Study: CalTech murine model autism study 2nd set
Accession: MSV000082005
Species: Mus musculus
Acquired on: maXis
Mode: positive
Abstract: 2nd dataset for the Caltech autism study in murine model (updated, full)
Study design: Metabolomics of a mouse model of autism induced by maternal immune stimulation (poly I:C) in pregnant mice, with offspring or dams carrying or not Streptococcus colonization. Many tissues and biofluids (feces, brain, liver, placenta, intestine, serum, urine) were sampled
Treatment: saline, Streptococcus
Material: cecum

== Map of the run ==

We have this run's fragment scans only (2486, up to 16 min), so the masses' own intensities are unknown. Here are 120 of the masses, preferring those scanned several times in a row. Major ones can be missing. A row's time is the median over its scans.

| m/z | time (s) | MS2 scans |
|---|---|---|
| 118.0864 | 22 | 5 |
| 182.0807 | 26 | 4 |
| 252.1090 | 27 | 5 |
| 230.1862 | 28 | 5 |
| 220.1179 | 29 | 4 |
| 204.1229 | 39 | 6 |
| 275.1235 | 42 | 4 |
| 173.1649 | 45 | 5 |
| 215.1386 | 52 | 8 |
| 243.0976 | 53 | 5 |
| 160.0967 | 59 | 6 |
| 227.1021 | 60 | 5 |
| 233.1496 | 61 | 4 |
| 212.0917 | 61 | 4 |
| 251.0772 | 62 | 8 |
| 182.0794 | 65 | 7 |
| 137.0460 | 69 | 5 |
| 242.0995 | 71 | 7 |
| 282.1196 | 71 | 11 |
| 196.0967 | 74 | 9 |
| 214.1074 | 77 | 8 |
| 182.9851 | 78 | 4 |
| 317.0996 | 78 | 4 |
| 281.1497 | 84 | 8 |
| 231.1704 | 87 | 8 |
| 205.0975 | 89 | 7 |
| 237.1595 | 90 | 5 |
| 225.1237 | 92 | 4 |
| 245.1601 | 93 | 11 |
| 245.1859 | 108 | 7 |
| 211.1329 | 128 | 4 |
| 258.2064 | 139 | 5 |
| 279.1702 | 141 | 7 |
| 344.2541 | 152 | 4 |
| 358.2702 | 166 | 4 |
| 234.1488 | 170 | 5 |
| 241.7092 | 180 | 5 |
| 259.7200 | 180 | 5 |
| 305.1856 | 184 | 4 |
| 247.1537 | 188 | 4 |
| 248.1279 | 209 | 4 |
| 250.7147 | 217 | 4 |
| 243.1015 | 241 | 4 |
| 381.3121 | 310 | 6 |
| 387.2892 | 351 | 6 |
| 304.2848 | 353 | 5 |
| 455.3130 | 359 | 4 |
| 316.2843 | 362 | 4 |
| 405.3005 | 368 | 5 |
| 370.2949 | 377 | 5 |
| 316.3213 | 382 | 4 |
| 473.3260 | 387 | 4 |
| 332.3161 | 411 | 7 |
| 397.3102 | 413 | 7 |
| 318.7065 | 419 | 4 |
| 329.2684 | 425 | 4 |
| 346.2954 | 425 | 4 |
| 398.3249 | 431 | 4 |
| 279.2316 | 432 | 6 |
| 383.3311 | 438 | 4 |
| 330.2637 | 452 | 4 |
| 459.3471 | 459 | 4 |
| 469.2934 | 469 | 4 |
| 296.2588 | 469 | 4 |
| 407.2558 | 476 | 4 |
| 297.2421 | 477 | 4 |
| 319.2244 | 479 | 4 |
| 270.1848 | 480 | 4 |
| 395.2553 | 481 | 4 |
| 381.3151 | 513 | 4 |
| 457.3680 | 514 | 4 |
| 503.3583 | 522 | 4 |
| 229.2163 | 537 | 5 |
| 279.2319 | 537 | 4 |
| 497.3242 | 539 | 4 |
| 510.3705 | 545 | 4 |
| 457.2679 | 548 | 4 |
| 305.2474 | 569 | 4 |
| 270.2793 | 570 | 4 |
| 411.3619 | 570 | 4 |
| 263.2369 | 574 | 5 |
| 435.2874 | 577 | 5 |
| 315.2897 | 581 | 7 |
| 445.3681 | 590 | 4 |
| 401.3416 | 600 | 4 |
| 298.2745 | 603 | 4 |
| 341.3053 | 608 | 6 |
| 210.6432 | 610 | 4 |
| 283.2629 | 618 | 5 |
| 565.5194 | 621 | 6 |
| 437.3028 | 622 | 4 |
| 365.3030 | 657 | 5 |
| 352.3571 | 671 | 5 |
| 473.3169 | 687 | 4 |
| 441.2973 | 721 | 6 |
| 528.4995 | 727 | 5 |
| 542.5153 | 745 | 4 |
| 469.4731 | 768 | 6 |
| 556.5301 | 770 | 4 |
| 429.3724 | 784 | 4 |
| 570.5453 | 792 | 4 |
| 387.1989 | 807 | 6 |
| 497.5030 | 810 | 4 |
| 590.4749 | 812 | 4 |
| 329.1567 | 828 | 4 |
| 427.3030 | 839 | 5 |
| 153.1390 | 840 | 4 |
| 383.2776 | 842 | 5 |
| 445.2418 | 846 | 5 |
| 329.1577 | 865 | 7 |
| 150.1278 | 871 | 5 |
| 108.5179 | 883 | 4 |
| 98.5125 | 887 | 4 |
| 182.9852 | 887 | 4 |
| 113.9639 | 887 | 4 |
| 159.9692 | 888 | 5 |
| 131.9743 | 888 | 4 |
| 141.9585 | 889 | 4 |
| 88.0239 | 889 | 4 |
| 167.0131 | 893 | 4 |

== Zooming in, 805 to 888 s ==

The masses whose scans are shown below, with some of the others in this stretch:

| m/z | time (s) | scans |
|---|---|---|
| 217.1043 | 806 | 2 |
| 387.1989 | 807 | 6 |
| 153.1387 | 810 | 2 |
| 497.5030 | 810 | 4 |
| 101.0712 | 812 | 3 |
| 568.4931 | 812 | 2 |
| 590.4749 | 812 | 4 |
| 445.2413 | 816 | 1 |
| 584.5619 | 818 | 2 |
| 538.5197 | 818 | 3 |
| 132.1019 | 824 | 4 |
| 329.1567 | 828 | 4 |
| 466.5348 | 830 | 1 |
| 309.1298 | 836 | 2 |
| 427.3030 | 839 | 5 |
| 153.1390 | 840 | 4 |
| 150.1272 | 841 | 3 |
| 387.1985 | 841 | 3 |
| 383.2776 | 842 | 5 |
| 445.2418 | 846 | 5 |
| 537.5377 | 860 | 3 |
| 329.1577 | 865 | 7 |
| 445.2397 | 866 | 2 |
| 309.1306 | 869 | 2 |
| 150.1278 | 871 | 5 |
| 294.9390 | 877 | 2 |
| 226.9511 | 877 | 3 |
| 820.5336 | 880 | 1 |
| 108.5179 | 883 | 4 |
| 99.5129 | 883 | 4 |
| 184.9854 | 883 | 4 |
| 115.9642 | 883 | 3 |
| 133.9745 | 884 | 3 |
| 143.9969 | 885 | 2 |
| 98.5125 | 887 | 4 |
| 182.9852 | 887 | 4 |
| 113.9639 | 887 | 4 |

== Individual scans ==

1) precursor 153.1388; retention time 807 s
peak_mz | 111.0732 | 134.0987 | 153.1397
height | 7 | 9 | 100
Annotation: Ion formula probably C9H17N2+. A better scan would help confirm this.

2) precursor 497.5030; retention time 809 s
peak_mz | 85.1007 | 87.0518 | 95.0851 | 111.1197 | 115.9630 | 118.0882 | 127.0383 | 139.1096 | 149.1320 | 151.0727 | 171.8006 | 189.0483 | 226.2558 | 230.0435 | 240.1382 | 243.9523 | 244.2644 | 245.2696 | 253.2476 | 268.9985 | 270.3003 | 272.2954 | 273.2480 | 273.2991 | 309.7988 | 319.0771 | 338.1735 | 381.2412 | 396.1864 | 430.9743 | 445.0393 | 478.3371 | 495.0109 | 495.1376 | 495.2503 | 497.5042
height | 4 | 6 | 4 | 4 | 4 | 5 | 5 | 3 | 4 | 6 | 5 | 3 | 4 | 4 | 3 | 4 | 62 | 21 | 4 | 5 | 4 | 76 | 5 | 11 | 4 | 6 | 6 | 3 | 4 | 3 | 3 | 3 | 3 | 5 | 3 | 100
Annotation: Small ions: 85.1007 C6H13+. Formula candidates: C31H65N2O2+, score 0.12. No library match.

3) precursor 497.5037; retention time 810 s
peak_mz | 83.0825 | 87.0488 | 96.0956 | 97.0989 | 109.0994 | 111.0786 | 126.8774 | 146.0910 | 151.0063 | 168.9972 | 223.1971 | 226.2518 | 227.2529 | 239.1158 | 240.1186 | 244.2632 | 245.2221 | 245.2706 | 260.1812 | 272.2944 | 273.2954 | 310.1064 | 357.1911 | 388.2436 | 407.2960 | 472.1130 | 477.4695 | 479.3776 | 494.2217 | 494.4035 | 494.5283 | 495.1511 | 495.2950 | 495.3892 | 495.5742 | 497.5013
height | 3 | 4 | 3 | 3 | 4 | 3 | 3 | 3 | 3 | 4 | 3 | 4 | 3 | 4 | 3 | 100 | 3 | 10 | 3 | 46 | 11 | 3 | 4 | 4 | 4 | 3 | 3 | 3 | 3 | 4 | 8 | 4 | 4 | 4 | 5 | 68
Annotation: Formula candidates: C31H65N2O2+, score 0.27. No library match.

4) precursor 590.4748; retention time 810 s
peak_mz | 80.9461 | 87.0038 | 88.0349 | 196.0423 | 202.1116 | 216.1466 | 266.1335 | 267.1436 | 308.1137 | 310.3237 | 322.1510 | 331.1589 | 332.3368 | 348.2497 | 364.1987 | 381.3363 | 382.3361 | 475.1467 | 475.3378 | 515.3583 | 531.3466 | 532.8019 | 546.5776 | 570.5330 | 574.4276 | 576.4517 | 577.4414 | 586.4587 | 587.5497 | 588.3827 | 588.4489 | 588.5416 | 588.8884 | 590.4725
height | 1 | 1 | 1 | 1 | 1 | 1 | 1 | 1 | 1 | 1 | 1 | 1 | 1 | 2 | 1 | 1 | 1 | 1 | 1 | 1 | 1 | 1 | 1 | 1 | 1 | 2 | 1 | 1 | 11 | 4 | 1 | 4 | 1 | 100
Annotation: Ion formula probably C34H65NNaO5+. Another ion of the same compound would help confirm this.

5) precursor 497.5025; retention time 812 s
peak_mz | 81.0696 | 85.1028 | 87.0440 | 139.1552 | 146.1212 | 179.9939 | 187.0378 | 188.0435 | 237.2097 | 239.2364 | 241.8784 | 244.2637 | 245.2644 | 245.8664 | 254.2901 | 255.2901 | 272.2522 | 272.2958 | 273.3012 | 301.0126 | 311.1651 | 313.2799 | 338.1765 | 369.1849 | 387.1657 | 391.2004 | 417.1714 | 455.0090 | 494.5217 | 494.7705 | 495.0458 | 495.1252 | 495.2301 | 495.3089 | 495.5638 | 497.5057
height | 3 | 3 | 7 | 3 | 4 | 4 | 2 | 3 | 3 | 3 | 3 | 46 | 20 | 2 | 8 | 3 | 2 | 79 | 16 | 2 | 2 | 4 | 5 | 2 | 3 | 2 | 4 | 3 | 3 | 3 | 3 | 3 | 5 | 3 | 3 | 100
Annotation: Small ions: 87.0440 C4H7O2+. Formula candidates: C31H65N2O2+, score 0.17. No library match.

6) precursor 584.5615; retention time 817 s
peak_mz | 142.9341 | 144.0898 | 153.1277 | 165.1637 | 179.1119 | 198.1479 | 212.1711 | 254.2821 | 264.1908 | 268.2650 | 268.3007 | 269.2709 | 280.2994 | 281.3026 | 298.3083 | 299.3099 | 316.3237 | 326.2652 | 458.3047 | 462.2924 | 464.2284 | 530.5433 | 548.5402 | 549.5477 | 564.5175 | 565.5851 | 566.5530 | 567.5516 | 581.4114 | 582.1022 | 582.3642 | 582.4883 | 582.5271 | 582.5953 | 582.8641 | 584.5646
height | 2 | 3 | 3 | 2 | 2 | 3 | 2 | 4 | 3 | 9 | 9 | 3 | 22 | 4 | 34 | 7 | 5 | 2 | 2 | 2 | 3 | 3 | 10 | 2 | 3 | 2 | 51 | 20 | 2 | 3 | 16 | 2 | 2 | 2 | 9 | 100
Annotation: Ion C36H74NO4+, likely [M+H]+ of C36H73NO4; structure open. (p = 0.94).
Peak formulas, by exact mass: 584.5646 = precursor; 566.5530 = C36H72NO3+ (loss of H2O); 548.5402 = C36H70NO2+ (loss of 2 H2O); 316.3237 = C19H42NO2+; 280.2994 = C19H38N+; 268.3007 = C18H38N+; 268.2650 = C17H34NO+; 198.1479 = C11H20NO2+; 165.1637 = C12H21+; 153.1277 = C10H17O+

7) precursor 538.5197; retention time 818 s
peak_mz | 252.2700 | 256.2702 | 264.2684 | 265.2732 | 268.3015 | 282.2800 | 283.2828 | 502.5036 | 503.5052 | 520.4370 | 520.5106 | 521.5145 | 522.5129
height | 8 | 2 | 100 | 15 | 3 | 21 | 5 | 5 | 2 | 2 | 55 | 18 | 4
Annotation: Fragments are those of a ceramide. Mass fits Cer 18:1;O2/16:0, C34H67NO3, as [M+H]+.
Peak formulas, by exact mass: 520.5106 = C34H66NO2+ (loss of H2O); 282.2800 = C18H36NO+; 264.2684 = C18H34N+; 252.2700 = C17H34N+

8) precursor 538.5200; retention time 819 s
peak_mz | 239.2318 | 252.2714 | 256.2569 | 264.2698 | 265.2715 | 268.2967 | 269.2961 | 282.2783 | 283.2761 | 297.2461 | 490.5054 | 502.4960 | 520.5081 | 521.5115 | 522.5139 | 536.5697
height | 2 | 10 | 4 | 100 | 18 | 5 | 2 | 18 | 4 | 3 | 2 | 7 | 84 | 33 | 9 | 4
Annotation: The fragments point to ceramide: Cer 18:1;O2/16:0, C34H67NO3, [M+H]+.
Peak formulas, by exact mass: 520.5081 = C34H66NO2+ (loss of H2O); 502.4960 = C34H64NO+ (loss of 2 H2O); 282.2783 = C18H36NO+; 264.2698 = C18H34N+

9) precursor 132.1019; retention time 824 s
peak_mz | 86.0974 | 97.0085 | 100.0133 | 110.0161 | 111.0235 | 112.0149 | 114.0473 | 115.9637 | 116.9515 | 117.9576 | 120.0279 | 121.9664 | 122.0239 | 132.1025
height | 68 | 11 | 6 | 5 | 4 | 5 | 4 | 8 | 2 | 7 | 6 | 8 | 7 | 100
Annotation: Ion C6H14NO2+, likely [M+H]+ of C6H13NO2; structure open. (p = 0.94). Likely class: Carboxylic acids and derivatives.
Peak formulas, by exact mass: 132.1025 = precursor; 86.0974 = C5H12N+ (loss of CH2O2)
Ranked candidates for C6H13NO2 [M+H]+: Leucine, CC(C)CC(N)C(=O)O: 0.50; Isoleucine, CCC(C)C(N)C(=O)O: 0.07; something else: 0.43

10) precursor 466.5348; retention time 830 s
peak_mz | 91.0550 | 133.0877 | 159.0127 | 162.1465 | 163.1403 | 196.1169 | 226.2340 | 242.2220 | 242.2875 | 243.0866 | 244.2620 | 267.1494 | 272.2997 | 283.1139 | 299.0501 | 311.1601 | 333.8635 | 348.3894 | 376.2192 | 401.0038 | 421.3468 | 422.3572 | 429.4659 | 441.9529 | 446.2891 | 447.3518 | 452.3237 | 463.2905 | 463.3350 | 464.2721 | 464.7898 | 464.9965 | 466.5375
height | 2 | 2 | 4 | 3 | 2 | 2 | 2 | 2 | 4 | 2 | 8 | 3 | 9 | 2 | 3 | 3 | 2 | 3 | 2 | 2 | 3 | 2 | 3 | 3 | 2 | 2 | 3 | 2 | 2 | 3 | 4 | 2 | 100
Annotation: Ion formula probably C32H68N+.

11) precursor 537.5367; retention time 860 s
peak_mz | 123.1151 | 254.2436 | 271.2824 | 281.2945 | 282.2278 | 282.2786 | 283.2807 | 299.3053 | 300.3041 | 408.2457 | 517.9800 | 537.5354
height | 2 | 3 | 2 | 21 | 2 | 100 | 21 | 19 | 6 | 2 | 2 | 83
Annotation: Ion formula probably C34H69N2O2+. A better scan would help confirm this. (p = 0.69).
Peak formulas, by exact mass: 537.5354 = precursor; 299.3053 = C18H39N2O+; 282.2786 = C18H36NO+; 281.2945 = C18H37N2+
Ranked candidates for C34H68N2O2 [M+H]+: N-[2-(hexadecanoylamino)ethyl]hexadecanamide, CCCCCCCCCCCCCCCC(=O)NCCNC(=O)CCCCCCCCCCCCCCC: 0.44; something else: 0.56

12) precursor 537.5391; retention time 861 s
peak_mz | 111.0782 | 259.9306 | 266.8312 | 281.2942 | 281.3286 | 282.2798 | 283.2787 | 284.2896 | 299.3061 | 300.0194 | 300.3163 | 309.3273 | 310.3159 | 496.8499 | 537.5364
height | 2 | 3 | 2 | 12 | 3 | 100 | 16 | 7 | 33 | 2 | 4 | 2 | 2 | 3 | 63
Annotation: Ion C34H69N2O2+, likely [M+H]+ of C34H68N2O2; structure open. (p = 0.96).
Peak formulas, by exact mass: 537.5364 = precursor; 299.3061 = C18H39N2O+; 282.2798 = C18H36NO+; 281.2942 = C18H37N2+
Ranked candidates for C34H68N2O2 [M+H]+: N-[2-(hexadecanoylamino)ethyl]hexadecanamide, CCCCCCCCCCCCCCCC(=O)NCCNC(=O)CCCCCCCCCCCCCCC: 0.38; something else: 0.62

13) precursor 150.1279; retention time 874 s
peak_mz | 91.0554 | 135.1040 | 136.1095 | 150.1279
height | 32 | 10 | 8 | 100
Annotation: Ion formula C10H16N+; adduct and structure open. (p = 1.00).
Peak formulas, by exact mass: 150.1279 = precursor; 135.1040 = C9H13N+•; 91.0554 = C7H7+ (loss of C3H9N)

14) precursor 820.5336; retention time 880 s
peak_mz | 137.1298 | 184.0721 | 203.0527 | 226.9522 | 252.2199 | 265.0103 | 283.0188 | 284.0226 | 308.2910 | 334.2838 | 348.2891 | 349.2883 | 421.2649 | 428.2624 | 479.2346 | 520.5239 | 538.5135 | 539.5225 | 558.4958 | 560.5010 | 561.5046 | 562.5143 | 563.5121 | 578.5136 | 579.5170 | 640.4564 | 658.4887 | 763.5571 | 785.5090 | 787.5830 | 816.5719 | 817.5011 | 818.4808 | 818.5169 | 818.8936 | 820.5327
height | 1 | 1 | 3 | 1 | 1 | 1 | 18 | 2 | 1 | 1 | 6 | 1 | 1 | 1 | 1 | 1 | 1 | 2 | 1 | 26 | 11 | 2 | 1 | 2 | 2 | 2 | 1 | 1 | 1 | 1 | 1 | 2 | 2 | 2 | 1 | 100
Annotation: Ion C40H80NNaO12P+, likely [M+Na]+ of C40H80NO12P; structure open. (p = 0.83).
Peak formulas, by exact mass: 820.5327 = precursor; 539.5225 = C38H67O+; 283.0188 = C6H13NaO9P+; 203.0527 = C6H12NaO6+

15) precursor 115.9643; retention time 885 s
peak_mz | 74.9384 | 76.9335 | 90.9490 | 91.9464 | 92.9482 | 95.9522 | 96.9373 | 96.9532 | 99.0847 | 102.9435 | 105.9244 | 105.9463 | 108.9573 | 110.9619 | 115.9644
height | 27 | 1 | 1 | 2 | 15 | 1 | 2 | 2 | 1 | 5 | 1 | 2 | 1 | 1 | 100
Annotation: Likely inorganic or metal-containing ion. (p = 0.80)

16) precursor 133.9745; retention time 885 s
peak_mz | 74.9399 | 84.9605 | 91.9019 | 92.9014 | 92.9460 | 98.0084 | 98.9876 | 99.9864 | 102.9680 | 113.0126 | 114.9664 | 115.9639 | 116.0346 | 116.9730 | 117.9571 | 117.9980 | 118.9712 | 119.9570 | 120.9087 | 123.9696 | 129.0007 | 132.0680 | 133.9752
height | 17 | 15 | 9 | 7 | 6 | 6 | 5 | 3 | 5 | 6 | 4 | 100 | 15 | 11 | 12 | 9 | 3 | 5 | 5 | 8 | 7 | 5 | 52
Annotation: Likely inorganic or metal-containing ion. A better scan would help confirm this. (p = 0.78)

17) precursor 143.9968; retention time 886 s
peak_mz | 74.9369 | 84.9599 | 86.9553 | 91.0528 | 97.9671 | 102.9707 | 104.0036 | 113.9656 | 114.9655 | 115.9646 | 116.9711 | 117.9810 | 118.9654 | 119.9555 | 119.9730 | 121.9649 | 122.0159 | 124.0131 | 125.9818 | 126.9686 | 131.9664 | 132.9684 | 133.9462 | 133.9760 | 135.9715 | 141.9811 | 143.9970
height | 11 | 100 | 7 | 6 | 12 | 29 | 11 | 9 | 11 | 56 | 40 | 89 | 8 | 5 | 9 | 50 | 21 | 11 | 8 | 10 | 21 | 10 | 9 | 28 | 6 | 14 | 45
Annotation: Likely inorganic or metal-containing ion. (p = 0.80)

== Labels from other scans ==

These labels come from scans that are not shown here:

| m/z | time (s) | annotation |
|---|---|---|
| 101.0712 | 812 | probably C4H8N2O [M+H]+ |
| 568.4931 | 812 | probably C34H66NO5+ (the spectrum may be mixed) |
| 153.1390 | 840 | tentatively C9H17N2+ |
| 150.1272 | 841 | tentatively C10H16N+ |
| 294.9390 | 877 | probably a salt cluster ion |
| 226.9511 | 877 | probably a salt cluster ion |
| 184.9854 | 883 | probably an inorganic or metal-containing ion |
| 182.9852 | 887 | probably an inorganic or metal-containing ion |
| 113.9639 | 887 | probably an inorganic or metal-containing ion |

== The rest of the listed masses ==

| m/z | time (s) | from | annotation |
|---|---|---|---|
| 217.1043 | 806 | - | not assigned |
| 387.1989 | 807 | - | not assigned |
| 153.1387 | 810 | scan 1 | tentatively C9H17N2+ |
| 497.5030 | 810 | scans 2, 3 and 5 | not assigned |
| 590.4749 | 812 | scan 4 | tentatively C34H65NNaO5+ |
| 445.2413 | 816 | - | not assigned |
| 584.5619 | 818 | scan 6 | probably C36H73NO4 [M+H]+ |
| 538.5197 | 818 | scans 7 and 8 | Cer 18:1;O2/16:0, C34H67NO3 [M+H]+ |
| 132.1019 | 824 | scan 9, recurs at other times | probably C6H13NO2 [M+H]+ (perhaps background, or a peak's tail) |
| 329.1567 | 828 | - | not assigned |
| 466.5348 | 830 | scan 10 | tentatively C32H68N+ |
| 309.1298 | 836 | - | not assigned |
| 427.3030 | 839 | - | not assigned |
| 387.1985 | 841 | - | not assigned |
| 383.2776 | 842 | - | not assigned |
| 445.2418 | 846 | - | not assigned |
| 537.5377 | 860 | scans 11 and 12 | probably C34H68N2O2 [M+H]+ |
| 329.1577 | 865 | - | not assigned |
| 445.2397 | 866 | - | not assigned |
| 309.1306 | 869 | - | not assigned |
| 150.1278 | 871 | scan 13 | C10H16N+ |
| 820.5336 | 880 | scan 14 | probably C40H80NO12P [M+Na]+ |
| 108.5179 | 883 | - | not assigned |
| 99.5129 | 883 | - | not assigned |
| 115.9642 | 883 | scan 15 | probably an inorganic or metal-containing ion |
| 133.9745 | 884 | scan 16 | probably an inorganic or metal-containing ion |
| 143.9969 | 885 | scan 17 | probably an inorganic or metal-containing ion |
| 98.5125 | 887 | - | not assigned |